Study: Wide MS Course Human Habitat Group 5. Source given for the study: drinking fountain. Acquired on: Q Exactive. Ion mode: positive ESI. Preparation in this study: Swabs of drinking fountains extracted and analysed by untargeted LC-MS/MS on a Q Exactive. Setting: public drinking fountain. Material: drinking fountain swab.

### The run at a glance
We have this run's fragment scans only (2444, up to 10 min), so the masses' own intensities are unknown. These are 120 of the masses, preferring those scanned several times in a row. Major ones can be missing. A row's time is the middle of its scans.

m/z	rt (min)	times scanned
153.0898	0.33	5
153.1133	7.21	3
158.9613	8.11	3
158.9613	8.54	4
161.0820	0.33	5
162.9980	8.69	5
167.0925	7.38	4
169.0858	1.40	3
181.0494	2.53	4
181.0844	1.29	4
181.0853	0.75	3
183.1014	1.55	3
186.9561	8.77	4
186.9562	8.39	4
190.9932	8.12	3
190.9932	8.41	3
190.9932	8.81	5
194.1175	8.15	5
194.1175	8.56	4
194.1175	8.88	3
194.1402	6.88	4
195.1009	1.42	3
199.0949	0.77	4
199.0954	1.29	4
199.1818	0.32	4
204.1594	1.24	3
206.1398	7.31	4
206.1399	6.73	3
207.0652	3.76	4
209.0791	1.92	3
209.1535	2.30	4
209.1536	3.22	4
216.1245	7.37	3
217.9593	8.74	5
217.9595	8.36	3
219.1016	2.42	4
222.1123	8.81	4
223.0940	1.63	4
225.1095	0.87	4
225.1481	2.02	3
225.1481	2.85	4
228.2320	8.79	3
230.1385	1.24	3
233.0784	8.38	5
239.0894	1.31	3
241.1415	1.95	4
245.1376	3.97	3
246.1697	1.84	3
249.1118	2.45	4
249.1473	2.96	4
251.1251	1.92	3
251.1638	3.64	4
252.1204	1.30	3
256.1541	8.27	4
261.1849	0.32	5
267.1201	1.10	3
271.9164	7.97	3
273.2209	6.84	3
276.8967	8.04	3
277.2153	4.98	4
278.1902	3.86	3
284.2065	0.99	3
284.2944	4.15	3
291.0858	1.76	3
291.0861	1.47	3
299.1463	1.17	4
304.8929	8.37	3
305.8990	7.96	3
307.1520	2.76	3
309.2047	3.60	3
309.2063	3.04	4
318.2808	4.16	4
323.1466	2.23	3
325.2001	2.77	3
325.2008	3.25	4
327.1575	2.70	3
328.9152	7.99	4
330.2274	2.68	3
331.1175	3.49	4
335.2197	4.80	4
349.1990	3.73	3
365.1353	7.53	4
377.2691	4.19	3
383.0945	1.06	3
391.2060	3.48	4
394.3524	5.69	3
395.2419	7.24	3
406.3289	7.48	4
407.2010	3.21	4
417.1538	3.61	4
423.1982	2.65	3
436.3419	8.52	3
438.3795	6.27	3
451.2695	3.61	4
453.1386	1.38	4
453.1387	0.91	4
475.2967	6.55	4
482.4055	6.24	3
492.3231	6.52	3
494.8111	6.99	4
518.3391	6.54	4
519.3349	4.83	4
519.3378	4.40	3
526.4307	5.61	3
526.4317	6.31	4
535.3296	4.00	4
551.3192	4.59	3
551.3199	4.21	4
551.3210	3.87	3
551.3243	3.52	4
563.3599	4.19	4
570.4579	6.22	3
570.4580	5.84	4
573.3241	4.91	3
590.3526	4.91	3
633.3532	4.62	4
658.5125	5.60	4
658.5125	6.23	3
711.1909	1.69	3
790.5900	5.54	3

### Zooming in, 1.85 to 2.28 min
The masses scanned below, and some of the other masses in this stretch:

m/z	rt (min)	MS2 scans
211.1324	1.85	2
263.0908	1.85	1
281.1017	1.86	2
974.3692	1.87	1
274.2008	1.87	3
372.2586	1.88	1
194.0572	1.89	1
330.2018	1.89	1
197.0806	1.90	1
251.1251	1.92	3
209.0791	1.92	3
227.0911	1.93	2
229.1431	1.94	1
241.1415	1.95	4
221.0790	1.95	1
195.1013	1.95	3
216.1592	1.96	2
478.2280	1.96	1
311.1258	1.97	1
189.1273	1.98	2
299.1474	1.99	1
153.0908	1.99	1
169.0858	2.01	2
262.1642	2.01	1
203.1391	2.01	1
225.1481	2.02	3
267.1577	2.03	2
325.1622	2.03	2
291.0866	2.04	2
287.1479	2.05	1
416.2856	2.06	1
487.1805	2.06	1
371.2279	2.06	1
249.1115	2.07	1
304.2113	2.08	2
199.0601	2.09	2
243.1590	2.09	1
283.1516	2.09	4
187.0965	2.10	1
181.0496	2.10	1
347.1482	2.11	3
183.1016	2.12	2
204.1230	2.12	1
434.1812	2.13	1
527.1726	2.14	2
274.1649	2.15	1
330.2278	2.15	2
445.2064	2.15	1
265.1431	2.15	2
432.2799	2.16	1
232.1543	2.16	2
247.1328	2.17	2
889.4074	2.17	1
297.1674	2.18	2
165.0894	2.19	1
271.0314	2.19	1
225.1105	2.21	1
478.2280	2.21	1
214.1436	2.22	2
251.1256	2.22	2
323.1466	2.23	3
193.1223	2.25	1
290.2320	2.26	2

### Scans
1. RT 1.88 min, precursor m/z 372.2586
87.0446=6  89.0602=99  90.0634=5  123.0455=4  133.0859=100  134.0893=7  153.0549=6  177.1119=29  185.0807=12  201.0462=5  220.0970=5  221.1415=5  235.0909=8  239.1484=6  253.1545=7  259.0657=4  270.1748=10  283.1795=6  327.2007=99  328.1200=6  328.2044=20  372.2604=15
Likely formula C16H34O8 ([M+NH4]+, ion C16H38NO8+). Class: Organooxygen compounds.
Peak formulas, by exact mass:
- 372.2604 precursor
- 327.2007 C14H31O8+ (loss of C2H7N)
- 239.1484 C10H23O6+ (loss of C6H15NO2)
- 185.0807 C9H13O4+
- 177.1119 C8H17O4+
- 153.0549 C8H9O3+
- 133.0859 C6H13O3+
- 89.0602 C4H9O2+
- 87.0446 C4H7O2+

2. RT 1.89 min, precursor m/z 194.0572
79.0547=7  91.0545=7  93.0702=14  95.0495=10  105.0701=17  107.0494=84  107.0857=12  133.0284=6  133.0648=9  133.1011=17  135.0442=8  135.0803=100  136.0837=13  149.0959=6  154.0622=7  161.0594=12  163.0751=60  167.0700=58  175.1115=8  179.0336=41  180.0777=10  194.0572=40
Low-mass fragments fit 95.0495 C6H7O+, 91.0545 C7H7+, 79.0547 C6H7+. No formula scored well. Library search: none.

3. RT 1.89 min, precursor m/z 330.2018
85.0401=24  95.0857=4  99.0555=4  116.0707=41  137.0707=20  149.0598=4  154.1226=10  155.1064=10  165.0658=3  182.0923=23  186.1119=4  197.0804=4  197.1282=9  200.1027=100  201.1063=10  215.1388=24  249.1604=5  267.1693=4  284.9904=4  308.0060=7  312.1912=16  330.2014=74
Formula only (level 4): C15H27N3O5, [M+H]+.
Peak formulas, by exact mass:
- 330.2014 precursor
- 312.1912 C15H26N3O4+ (loss of H2O)
- 249.1604 C14H21N2O2+
- 215.1388 C10H19N2O3+ (loss of C5H9NO2)
- 200.1027 C8H14N3O3+ (loss of C7H14O2)
- 197.1282 C10H17N2O2+ (loss of C5H11NO3)
- 186.1119 C9H16NO3+ (loss of C6H12N2O2)
- 182.0923 C8H12N3O2+ (loss of C7H16O3)
- 155.1064 C9H15O2+ (loss of C6H13N3O3)
- 154.1226 C9H16NO+ (loss of C6H12N2O4)
- 149.0598 C9H9O2+
- 137.0707 C7H9N2O+ (loss of C8H19NO4)
- 116.0707 C5H10NO2+
- 95.0857 C7H11+
- 85.0401 C3H5N2O+

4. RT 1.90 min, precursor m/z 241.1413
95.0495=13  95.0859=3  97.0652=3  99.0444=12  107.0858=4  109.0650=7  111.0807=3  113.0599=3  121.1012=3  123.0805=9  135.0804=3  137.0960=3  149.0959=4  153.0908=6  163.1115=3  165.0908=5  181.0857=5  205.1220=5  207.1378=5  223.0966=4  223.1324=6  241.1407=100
No formula scored well. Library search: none.

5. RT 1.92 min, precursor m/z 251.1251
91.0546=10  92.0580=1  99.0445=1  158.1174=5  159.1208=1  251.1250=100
Likely formula C12H20O4 ([M+Na]+, ion C12H20NaO4+). A better scan would help confirm this.
Peak formulas, by exact mass:
- 251.1250 precursor
- 99.0445 C5H7O2+ (loss of C7H13NaO2)
- 91.0546 C7H7+

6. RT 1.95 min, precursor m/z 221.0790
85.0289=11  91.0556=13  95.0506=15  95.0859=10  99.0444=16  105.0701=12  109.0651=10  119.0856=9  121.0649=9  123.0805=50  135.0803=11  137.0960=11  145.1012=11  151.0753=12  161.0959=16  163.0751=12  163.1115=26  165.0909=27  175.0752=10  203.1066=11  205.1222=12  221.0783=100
Likely formula C10H14O4 ([M+Na]+, ion C10H14NaO4+).
Peak formulas, by exact mass:
- 221.0783 precursor
- 163.0751 C10H11O2+
- 151.0753 C9H11O2+ (loss of CH3NaO2)
- 137.0960 C9H13O+ (loss of CHNaO3)
- 121.0649 C8H9O+ (loss of C2H5NaO3)
- 119.0856 C9H11+ (loss of CH3NaO4)
- 109.0651 C7H9O+ (loss of C3H5NaO3)
- 105.0701 C8H9+ (loss of C2H5NaO4)
- 99.0444 C5H7O2+ (loss of C5H7NaO2)
- 95.0859 C7H11+ (loss of C3H3NaO4)
- 85.0289 C4H5O2+ (loss of C6H9NaO2)
Candidates for C10H14O4 [M+Na]+, with the chance of each:
- Guaifenesin, COc1ccccc1OCC(O)CO, p=8%
- Stagonolide d, CC1OC(=O)CCC(O)C=CC2OC12, p=5%
- other, p=87%

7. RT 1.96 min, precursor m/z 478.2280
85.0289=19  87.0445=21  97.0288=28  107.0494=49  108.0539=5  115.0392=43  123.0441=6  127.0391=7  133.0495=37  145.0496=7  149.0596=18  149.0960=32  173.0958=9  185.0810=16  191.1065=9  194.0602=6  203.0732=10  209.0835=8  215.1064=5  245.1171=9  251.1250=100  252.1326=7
The ion is C21H36NO11+. Class: Fatty Acyls.
Peak formulas, by exact mass:
- 245.1171 C15H17O3+
- 215.1064 C14H15O2+
- 194.0602 C13H8NO+
- 191.1065 C12H15O2+
- 185.0810 C9H13O4+
- 173.0958 C12H13O+
- 149.0596 C9H9O2+
- 145.0496 C6H9O4+
- 133.0495 C5H9O4+
- 127.0391 C6H7O3+
- 123.0441 C7H7O2+
- 115.0392 C5H7O3+
- 107.0494 C7H7O+
- 97.0288 C5H5O2+
- 87.0445 C4H7O2+
- 85.0289 C4H5O2+

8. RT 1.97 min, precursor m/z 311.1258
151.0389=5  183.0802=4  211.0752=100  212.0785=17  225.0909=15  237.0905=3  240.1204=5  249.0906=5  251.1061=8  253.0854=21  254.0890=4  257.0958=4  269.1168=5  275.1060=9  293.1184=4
Formula candidates: C11H23N2O6S+ 0.64. Top candidate: [M+H]+ of C11H22N2O6S. If C11H23N2O6S+: fragments: 275.1060 C11H19N2O4S+, 269.1168 C9H21N2O5S+, 253.0854 C8H17N2O5S+, 251.1061 C9H19N2O4S+, 249.0906 C9H17N2O4S+, 225.0909 C7H17N2O4S+, 211.0752 C6H15N2O4S+, 151.0389 C8H7O3+. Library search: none.

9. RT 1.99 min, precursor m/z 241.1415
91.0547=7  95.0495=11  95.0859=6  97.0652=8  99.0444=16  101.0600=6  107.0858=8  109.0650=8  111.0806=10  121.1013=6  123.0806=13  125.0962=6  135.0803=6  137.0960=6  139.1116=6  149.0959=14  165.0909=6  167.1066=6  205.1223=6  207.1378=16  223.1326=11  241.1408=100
Low-mass fragments fit 139.1116 C9H15O+, 137.0960 C9H13O+, 101.0600 C5H9O2+. No formula scored well. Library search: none.

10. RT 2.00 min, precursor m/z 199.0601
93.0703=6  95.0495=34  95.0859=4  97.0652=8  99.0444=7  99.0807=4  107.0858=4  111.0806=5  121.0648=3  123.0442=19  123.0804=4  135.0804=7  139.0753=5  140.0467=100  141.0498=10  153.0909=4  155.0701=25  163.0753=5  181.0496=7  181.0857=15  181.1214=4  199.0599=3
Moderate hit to Syringic acid, c1(OC)cc(C(=O)O)cc(OC)c1O; C9H10O5 as [M+H]+. The formula is firmer than the structure. (Benzenoids > Benzene and substituted derivatives).
Peak formulas, by exact mass:
- 199.0599 precursor
- 181.0496 C9H9O4+ (loss of H2O)
- 155.0701 C8H11O3+ (loss of CO2)
- 140.0467 C7H8O3+•
- 123.0442 C7H7O2+ (loss of C2H4O3)
- 121.0648 C8H9O+ (loss of CH2O4)
- 97.0652 C6H9O+ (loss of C3H2O4)
- 95.0495 C6H7O+ (loss of C3H4O4)

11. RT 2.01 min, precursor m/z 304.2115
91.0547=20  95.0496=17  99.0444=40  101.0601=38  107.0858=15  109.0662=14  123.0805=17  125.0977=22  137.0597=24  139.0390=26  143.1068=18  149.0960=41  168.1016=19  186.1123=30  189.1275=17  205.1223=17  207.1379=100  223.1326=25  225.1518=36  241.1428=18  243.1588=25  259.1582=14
Best ion formula, uncertain: C15H30NO5+. A better scan would help confirm this.
Peak formulas, by exact mass:
- 243.1588 C13H23O4+ (loss of C2H7NO)
- 241.1428 C13H21O4+
- 223.1326 C13H19O3+
- 207.1379 C13H19O2+
- 205.1223 C13H17O2+
- 189.1275 C13H17O+
- 186.1123 C9H16NO3+ (loss of C6H14O2)
- 143.1068 C8H15O2+ (loss of C7H15NO3)
- 139.0390 C7H7O3+
- 137.0597 C8H9O2+
- 107.0858 C8H11+
- 101.0601 C5H9O2+
- 99.0444 C5H7O2+
- 95.0496 C6H7O+
- 91.0547 C7H7+

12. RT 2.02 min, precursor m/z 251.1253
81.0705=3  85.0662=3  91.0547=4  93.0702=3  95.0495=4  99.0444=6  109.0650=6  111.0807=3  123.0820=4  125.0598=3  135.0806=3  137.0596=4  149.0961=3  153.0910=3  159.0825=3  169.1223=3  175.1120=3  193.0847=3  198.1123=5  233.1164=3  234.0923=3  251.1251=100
The ion is C12H20NaO4+. Another ion of the same compound would help confirm this.
Peak formulas, by exact mass:
- 251.1251 precursor
- 175.1120 C12H15O+
- 169.1223 C10H17O2+ (loss of C2H3NaO2)
- 153.0910 C9H13O2+ (loss of C3H7NaO2)
- 137.0596 C8H9O2+
- 125.0598 C7H9O2+ (loss of C5H11NaO2)
- 111.0807 C7H11O+ (loss of C5H9NaO3)
- 109.0650 C7H9O+ (loss of C5H11NaO3)
- 99.0444 C5H7O2+ (loss of C7H13NaO2)
- 95.0495 C6H7O+ (loss of C6H13NaO3)
- 93.0702 C7H9+ (loss of C5H11NaO4)
- 91.0547 C7H7+
- 81.0705 C6H9+ (loss of C6H11NaO4)

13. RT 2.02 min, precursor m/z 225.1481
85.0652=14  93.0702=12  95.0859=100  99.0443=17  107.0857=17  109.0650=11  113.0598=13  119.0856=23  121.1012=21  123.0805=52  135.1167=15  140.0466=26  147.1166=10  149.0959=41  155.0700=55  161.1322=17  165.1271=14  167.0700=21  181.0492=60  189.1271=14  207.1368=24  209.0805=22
Likely formula C13H20O3 ([M+H]+, ion C13H21O3+).
Peak formulas, by exact mass:
- 189.1271 C13H17O+ (loss of 2 H2O)
- 167.0700 C9H11O3+ (loss of C4H10)
- 165.1271 C11H17O+ (loss of C2H4O2)
- 161.1322 C12H17+ (loss of CH2O2 + H2O)
- 155.0700 C8H11O3+ (loss of C5H10)
- 147.1166 C11H15+ (loss of C2H6O3)
- 140.0466 C7H8O3+•
- 135.1167 C10H15+ (loss of C3H6O3)
- 119.0856 C9H11+ (loss of C4H10O3)
- 113.0598 C6H9O2+ (loss of C7H12O)
- 109.0650 C7H9O+ (loss of C6H12O2)
- 107.0857 C8H11+ (loss of C5H10O3)
- 99.0443 C5H7O2+ (loss of C8H14O)
- 95.0859 C7H11+ (loss of C6H10O3)
- 93.0702 C7H9+ (loss of C6H12O3)
- 85.0652 C5H9O+ (loss of C8H12O2)

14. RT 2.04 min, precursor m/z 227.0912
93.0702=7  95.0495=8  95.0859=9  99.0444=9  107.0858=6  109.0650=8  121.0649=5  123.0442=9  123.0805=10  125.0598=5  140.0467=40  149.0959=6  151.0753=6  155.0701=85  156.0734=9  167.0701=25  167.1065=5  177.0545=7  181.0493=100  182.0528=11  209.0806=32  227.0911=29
Likely formula C11H14O5 ([M+H]+, ion C11H15O5+). Class: Organooxygen compounds.
Peak formulas, by exact mass:
- 227.0911 precursor
- 209.0806 C11H13O4+ (loss of H2O)
- 181.0493 C9H9O4+ (loss of C2H6O)
- 177.0545 C10H9O3+
- 167.0701 C9H11O3+ (loss of C2H4O2)
- 155.0701 C8H11O3+ (loss of C3H4O2)
- 151.0753 C9H11O2+ (loss of C2H4O3)
- 140.0467 C7H8O3+•
- 125.0598 C7H9O2+ (loss of C4H6O3)
- 123.0442 C7H7O2+ (loss of C4H8O3)
- 121.0649 C8H9O+ (loss of C3H6O4)
- 109.0650 C7H9O+ (loss of C4H6O4)
- 107.0858 C8H11+ (loss of C3H4O5)
- 99.0444 C5H7O2+ (loss of C6H8O3)
- 95.0859 C7H11+ (loss of C4H4O5)
- 95.0495 C6H7O+ (loss of C5H8O4)
- 93.0702 C7H9+ (loss of C4H6O5)
Candidates for C11H14O5 [M+H]+, with the chance of each:
- COc1cc(C(=O)CCO)cc(OC)c1O, p=40%
- other, p=60%

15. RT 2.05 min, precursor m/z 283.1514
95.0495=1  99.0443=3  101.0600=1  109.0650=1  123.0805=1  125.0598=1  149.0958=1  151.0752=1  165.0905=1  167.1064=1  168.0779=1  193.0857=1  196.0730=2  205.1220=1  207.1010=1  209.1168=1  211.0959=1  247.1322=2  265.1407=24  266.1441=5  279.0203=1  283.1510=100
Likely formula C13H24O5 ([M+Na]+, ion C13H24NaO5+).
Peak formulas, by exact mass:
- 283.1510 precursor
- 265.1407 C13H22NaO4+ (loss of H2O)
- 209.1168 C12H17O3+
- 205.1220 C13H17O2+
- 165.0905 C10H13O2+
- 151.0752 C9H11O2+
- 125.0598 C7H9O2+
- 109.0650 C7H9O+
- 99.0443 C5H7O2+ (loss of C8H17NaO3)
- 95.0495 C6H7O+

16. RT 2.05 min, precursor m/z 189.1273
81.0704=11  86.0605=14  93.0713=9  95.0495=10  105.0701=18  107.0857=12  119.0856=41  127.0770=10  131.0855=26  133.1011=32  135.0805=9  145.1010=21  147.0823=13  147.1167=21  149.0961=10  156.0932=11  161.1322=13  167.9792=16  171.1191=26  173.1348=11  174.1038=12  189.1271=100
Elutes with scan 13, and the two masses fit one molecule, C13H20O3, as [M+H]+ there and [M+H-2H2O]+ here. That would make the ion C13H17O+.
Peak formulas, by exact mass:
- 189.1271 precursor
- 174.1038 C12H14O+•
- 161.1322 C12H17+ (loss of CO)
- 156.0932 C12H12+•
- 147.1167 C11H15+ (loss of C2H2O)
- 145.1010 C11H13+ (loss of C2H4O)
- 133.1011 C10H13+ (loss of C3H4O)
- 131.0855 C10H11+ (loss of C3H6O)
- 119.0856 C9H11+ (loss of C4H6O)
- 107.0857 C8H11+ (loss of C5H6O)
- 105.0701 C8H9+ (loss of C5H8O)
- 95.0495 C6H7O+ (loss of C7H10)
- 81.0704 C6H9+ (loss of C7H8O)

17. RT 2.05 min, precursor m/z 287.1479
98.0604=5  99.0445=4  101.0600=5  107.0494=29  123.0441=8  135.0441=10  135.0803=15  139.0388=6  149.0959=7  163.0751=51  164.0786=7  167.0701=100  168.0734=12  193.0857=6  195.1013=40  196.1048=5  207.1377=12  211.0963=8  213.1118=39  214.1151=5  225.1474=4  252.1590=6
Likely formula C14H22O6 ([M+H]+, ion C14H23O6+).
Peak formulas, by exact mass:
- 213.1118 C11H17O4+ (loss of C3H6O2)
- 211.0963 C11H15O4+ (loss of C3H8O2)
- 207.1377 C13H19O2+ (loss of CH4O4)
- 195.1013 C11H15O3+ (loss of C3H8O3)
- 193.0857 C11H13O3+
- 167.0701 C9H11O3+ (loss of C5H12O3)
- 139.0388 C7H7O3+ (loss of C7H16O3)
- 135.0441 C8H7O2+
- 123.0441 C7H7O2+ (loss of C7H16O4)
- 107.0494 C7H7O+ (loss of C7H16O5)
- 101.0600 C5H9O2+ (loss of C9H14O4)
- 99.0445 C5H7O2+ (loss of C9H16O4)
Candidates for C14H22O6 [M+H]+, with the chance of each:
- COc1cc(CCCO)cc(OC)c1OC(CO)CO, p=14%
- other, p=86%

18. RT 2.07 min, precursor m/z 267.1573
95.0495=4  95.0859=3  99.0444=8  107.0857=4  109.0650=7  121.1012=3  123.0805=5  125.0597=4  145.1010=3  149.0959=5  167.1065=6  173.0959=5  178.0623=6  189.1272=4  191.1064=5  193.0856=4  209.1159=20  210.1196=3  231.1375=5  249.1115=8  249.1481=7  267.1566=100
Best ion formula, uncertain: C13H24NaO4+. The call may need more than this one scan.
Peak formulas, by exact mass:
- 267.1566 precursor
- 189.1272 C13H17O+
- 167.1065 C10H15O2+
- 145.1010 C11H13+
- 125.0597 C7H9O2+
- 109.0650 C7H9O+
- 107.0857 C8H11+
- 99.0444 C5H7O2+ (loss of C8H17NaO2)
- 95.0859 C7H11+ (loss of C6H13NaO4)
- 95.0495 C6H7O+

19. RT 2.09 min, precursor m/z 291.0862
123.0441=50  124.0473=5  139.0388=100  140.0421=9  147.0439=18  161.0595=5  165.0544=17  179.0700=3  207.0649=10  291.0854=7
C15H14O6, seen as [M+H]+. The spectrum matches epicatechin, Oc1cc(O)c2c(c1)OC(c1ccc(O)c(O)c1)C(O)C2 (MSI level 2). Ambiguous: 3`,4,4`,5,7-Pentahydroxyflavan (Oc1cc(O)c2c(c1)OC(c1ccc(O)c(O)c1)CC2O) fits too. Compound class: Flavonoids.
Peak formulas, by exact mass:
- 291.0854 precursor
- 207.0649 C11H11O4+ (loss of C4H4O2)
- 179.0700 C10H11O3+ (loss of C5H4O3)
- 165.0544 C9H9O3+ (loss of C6H6O3)
- 161.0595 C10H9O2+ (loss of C5H6O4)
- 147.0439 C9H7O2+ (loss of C6H8O4)
- 139.0388 C7H7O3+ (loss of C8H8O3)
- 123.0441 C7H7O2+ (loss of C8H8O4)

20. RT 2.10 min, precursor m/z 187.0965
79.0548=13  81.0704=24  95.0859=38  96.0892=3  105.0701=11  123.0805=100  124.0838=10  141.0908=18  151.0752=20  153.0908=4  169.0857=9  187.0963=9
The ion is C9H15O4+.
Peak formulas, by exact mass:
- 187.0963 precursor
- 169.0857 C9H13O3+ (loss of H2O)
- 151.0752 C9H11O2+ (loss of 2 H2O)
- 141.0908 C8H13O2+ (loss of CH2O2)
- 105.0701 C8H9+
- 95.0859 C7H11+ (loss of C2H4O4)
- 81.0704 C6H9+ (loss of C3H6O4)
- 79.0548 C6H7+ (loss of C3H8O4)

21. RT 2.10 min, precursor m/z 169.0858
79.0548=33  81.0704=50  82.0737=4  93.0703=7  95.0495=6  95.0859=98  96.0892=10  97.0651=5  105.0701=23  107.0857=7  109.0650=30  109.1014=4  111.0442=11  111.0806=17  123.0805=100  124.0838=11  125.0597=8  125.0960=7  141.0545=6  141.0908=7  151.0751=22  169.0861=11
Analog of Terrein (CCCC1CC(=O)C(=O)C1=O); mass difference +14.0157, +CH2. 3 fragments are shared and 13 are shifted. Likely C9H12O3, observed as [M+H]+. The formula is firmer than the structure.
Peak formulas, by exact mass:
- 169.0861 precursor
- 151.0751 C9H11O2+ (loss of H2O)
- 141.0908 C8H13O2+ (loss of CO)
- 125.0597 C7H9O2+ (loss of C2H4O)
- 111.0806 C7H11O+ (loss of C2H2O2)
- 111.0442 C6H7O2+ (loss of C3H6O)
- 109.0650 C7H9O+ (loss of C2H4O2)
- 107.0857 C8H11+ (loss of CH2O3)
- 105.0701 C8H9+ (loss of CH2O2 + H2O)
- 97.0651 C6H9O+ (loss of C3H4O2)
- 95.0859 C7H11+ (loss of C2H2O3)
- 95.0495 C6H7O+ (loss of C3H6O2)
- 93.0703 C7H9+ (loss of C2H4O3)
- 81.0704 C6H9+ (loss of C3H4O3)
- 79.0548 C6H7+ (loss of C3H6O3)

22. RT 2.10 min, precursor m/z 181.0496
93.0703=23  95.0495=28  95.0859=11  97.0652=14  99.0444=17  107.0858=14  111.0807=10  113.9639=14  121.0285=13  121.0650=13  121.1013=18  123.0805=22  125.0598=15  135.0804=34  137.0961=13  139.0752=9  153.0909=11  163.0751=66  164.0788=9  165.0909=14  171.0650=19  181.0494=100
Comes out with scan 10, and together they fit one molecule, C9H10O5, as [M+H]+ there and [M+H-H2O]+ here. That would make the ion C9H9O4+.

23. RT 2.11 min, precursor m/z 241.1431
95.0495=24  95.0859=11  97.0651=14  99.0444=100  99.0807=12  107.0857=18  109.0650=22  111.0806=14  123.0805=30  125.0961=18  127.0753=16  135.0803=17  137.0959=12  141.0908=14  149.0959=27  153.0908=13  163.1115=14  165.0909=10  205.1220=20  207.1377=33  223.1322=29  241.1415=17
The ion is C13H21O4+.
Peak formulas, by exact mass:
- 241.1415 precursor
- 223.1322 C13H19O3+ (loss of H2O)
- 205.1220 C13H17O2+ (loss of 2 H2O)
- 165.0909 C10H13O2+ (loss of C3H8O2)
- 163.1115 C11H15O+ (loss of C2H6O3)
- 153.0908 C9H13O2+ (loss of C4H8O2)
- 141.0908 C8H13O2+ (loss of C5H8O2)
- 137.0959 C9H13O+ (loss of C4H8O3)
- 127.0753 C7H11O2+ (loss of C6H10O2)
- 111.0806 C7H11O+ (loss of C6H10O3)
- 109.0650 C7H9O+ (loss of C6H12O3)
- 107.0857 C8H11+ (loss of C5H10O4)
- 99.0807 C6H11O+ (loss of C7H10O3)
- 99.0444 C5H7O2+ (loss of C8H14O2)
- 97.0651 C6H9O+ (loss of C7H12O3)
- 95.0859 C7H11+ (loss of C6H10O4)
- 95.0495 C6H7O+ (loss of C7H14O3)

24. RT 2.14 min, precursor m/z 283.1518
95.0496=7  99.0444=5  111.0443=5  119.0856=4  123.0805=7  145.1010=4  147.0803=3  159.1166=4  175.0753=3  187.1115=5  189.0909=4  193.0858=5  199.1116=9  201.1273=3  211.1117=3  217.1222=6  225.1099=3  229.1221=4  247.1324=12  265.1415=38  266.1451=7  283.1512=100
Best ion formula, uncertain: C13H24NaO5+. A better scan would help confirm this.
Peak formulas, by exact mass:
- 283.1512 precursor
- 265.1415 C13H22NaO4+ (loss of H2O)
- 225.1099 C10H18NaO4+ (loss of C3H6O)
- 187.1115 C13H15O+
- 159.1166 C12H15+
- 147.0803 C10H11O+
- 145.1010 C11H13+
- 119.0856 C9H11+
- 111.0443 C6H7O2+
- 99.0444 C5H7O2+ (loss of C8H17NaO3)
- 95.0496 C6H7O+

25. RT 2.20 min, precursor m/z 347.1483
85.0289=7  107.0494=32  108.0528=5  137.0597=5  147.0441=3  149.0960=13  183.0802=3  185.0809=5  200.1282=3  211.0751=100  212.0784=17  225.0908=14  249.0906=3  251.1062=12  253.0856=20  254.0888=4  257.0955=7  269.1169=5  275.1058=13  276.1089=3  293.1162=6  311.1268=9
Tentatively Oc1ccc2cc1-c1cc(ccc1O)CC(O)C(O)CC(O)C(O)C2 or a related isomer (C19H22O6, [M+H]+).
Peak formulas, by exact mass:
- 311.1268 C19H19O4+ (loss of 2 H2O)
- 293.1162 C19H17O3+ (loss of 3 H2O)
- 275.1058 C19H15O2+
- 269.1169 C17H17O3+ (loss of C2H6O3)
- 257.0955 C19H13O+
- 253.0856 C16H13O3+
- 251.1062 C17H15O2+
- 225.0908 C15H13O2+ (loss of C4H10O4)
- 211.0751 C14H11O2+ (loss of C5H12O4)
- 185.0809 C9H13O4+ (loss of C10H10O2)
- 137.0597 C8H9O2+
- 107.0494 C7H7O+
- 85.0289 C4H5O2+
Candidates for C19H22O6 [M+H]+, with the chance of each:
- Oc1ccc2cc1-c1cc(ccc1O)CC(O)C(O)CC(O)C(O)C2, p=35%
- Oc1ccc2cc1-c1cc(ccc1O)CC(O)C(O)C(O)CC(O)C2, p=10%
- other, p=55%

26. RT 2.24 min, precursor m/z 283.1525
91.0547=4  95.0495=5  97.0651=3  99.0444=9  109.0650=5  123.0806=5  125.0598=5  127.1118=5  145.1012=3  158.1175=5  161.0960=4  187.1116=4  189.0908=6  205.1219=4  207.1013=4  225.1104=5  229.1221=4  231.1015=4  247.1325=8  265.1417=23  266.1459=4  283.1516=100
Neutral losses: H2O to 265.1417, 2 H2O to 247.1325, 3 H2O to 229.1221. Low-mass fragments fit 158.1175 C8H16NO2+, 145.1012 C11H13+, 127.1118 C8H15O+, 125.0598 C7H9O2+, 109.0650 C7H9O+, 99.0444 C5H7O2+, 97.0651 C6H9O+, 95.0495 C6H7O+, 91.0547 C7H7+. Commonly read as 91.0547 (benzyl or tropylium), though other structures fit. No formula scored well. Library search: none.

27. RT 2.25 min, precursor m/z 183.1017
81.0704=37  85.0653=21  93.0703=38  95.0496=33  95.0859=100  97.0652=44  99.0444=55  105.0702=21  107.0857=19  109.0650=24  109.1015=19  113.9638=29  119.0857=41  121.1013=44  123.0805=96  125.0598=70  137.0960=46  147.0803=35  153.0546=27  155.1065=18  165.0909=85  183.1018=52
The ion is C10H15O3+.
Peak formulas, by exact mass:
- 183.1018 precursor
- 165.0909 C10H13O2+ (loss of H2O)
- 155.1065 C9H15O2+ (loss of CO)
- 153.0546 C8H9O3+ (loss of C2H6)
- 147.0803 C10H11O+ (loss of 2 H2O)
- 137.0960 C9H13O+ (loss of CH2O2)
- 125.0598 C7H9O2+ (loss of C3H6O)
- 119.0857 C9H11+ (loss of CH2O2 + H2O)
- 109.1015 C8H13+ (loss of C2H2O3)
- 109.0650 C7H9O+ (loss of C3H6O2)
- 107.0857 C8H11+ (loss of C2H4O3)
- 105.0702 C8H9+ (loss of C2H6O3)
- 99.0444 C5H7O2+ (loss of C5H8O)
- 97.0652 C6H9O+ (loss of C4H6O2)
- 95.0859 C7H11+ (loss of C3H4O3)
- 95.0496 C6H7O+ (loss of C4H8O2)
- 93.0703 C7H9+ (loss of C3H6O3)
- 85.0653 C5H9O+ (loss of C5H6O2)
- 81.0704 C6H9+ (loss of C4H6O3)

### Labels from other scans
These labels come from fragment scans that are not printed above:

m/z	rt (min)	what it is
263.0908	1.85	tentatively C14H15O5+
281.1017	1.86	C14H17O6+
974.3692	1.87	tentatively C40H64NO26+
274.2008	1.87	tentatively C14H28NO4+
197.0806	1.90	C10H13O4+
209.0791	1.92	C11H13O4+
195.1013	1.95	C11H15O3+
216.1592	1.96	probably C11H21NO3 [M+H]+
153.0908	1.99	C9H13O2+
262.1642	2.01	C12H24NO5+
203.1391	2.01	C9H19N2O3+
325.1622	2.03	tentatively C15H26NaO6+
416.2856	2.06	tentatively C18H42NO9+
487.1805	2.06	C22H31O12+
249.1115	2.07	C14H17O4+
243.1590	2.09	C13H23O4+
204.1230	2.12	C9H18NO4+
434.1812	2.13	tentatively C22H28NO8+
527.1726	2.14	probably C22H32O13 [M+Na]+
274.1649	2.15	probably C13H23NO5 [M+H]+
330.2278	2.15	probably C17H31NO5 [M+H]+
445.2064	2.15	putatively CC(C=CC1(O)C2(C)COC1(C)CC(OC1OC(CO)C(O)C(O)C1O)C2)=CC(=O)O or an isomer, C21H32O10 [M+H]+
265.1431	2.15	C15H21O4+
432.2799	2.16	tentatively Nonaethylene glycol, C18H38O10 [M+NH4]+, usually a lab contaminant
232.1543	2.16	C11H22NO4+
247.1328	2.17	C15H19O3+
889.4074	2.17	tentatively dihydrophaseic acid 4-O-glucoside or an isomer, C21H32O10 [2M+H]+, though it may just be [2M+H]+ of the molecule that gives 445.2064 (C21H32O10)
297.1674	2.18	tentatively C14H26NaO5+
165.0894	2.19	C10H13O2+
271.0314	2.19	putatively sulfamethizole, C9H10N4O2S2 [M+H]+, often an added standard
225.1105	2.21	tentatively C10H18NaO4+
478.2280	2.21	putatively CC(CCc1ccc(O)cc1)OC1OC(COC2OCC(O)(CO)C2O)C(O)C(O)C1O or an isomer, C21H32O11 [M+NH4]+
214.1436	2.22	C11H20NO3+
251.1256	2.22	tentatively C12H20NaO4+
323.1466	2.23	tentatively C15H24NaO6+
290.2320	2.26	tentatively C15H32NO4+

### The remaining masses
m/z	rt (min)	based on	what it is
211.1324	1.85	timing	probably [M+H-H2O]+ of the molecule that gives 251.1251 (C12H20O4)
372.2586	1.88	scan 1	probably C16H34O8 [M+NH4]+
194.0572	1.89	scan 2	unknown
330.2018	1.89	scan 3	probably C15H27N3O5 [M+H]+
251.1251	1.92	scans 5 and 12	probably C12H20O4 [M+Na]+
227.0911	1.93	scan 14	probably C11H14O5 [M+H]+
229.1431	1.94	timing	probably [M+H]+ of the molecule that gives 251.1251 (C12H20O4)
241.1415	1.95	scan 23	C13H21O4+
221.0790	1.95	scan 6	probably C10H14O4 [M+Na]+
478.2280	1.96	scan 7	C21H36NO11+
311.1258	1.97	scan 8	unknown
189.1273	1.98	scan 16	C13H17O+
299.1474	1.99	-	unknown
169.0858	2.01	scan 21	probably C9H12O3 [M+H]+
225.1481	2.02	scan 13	probably C13H20O3 [M+H]+
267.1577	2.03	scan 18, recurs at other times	tentatively C13H24NaO4+ (perhaps background, or a peak's tail)
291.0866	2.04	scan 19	putatively epicatechin or an isomer, C15H14O6 [M+H]+
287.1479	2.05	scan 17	probably C14H22O6 [M+H]+
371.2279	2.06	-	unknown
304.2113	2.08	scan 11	tentatively C15H30NO5+
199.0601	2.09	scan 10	tentatively Syringic acid or an isomer, C9H10O5 [M+H]+
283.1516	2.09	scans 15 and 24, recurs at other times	probably C13H24O5 [M+Na]+ (perhaps background, or a peak's tail)
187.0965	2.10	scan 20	C9H15O4+
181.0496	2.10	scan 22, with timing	probably [M+H-H2O]+ of the molecule that gives 199.0601 (tentatively Syringic acid or an isomer)
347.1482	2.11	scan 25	tentatively Oc1ccc2cc1-c1cc(ccc1O)CC(O)C(O)CC(O)C(O)C2 or an isomer, C19H22O6 [M+H]+
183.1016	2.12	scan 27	C10H15O3+
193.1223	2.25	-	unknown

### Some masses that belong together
- At 1.92 min, 3 masses probably come from one molecule, C12H20O4: 251.1251 [M+Na]+, 229.1431 [M+H]+ and 211.1324 [M+H-H2O]+.
- At 2.09 min, 2 masses probably come from one molecule, tentatively Syringic acid or an isomer (C9H10O5): 199.0601 [M+H]+ and 181.0496 [M+H-H2O]+.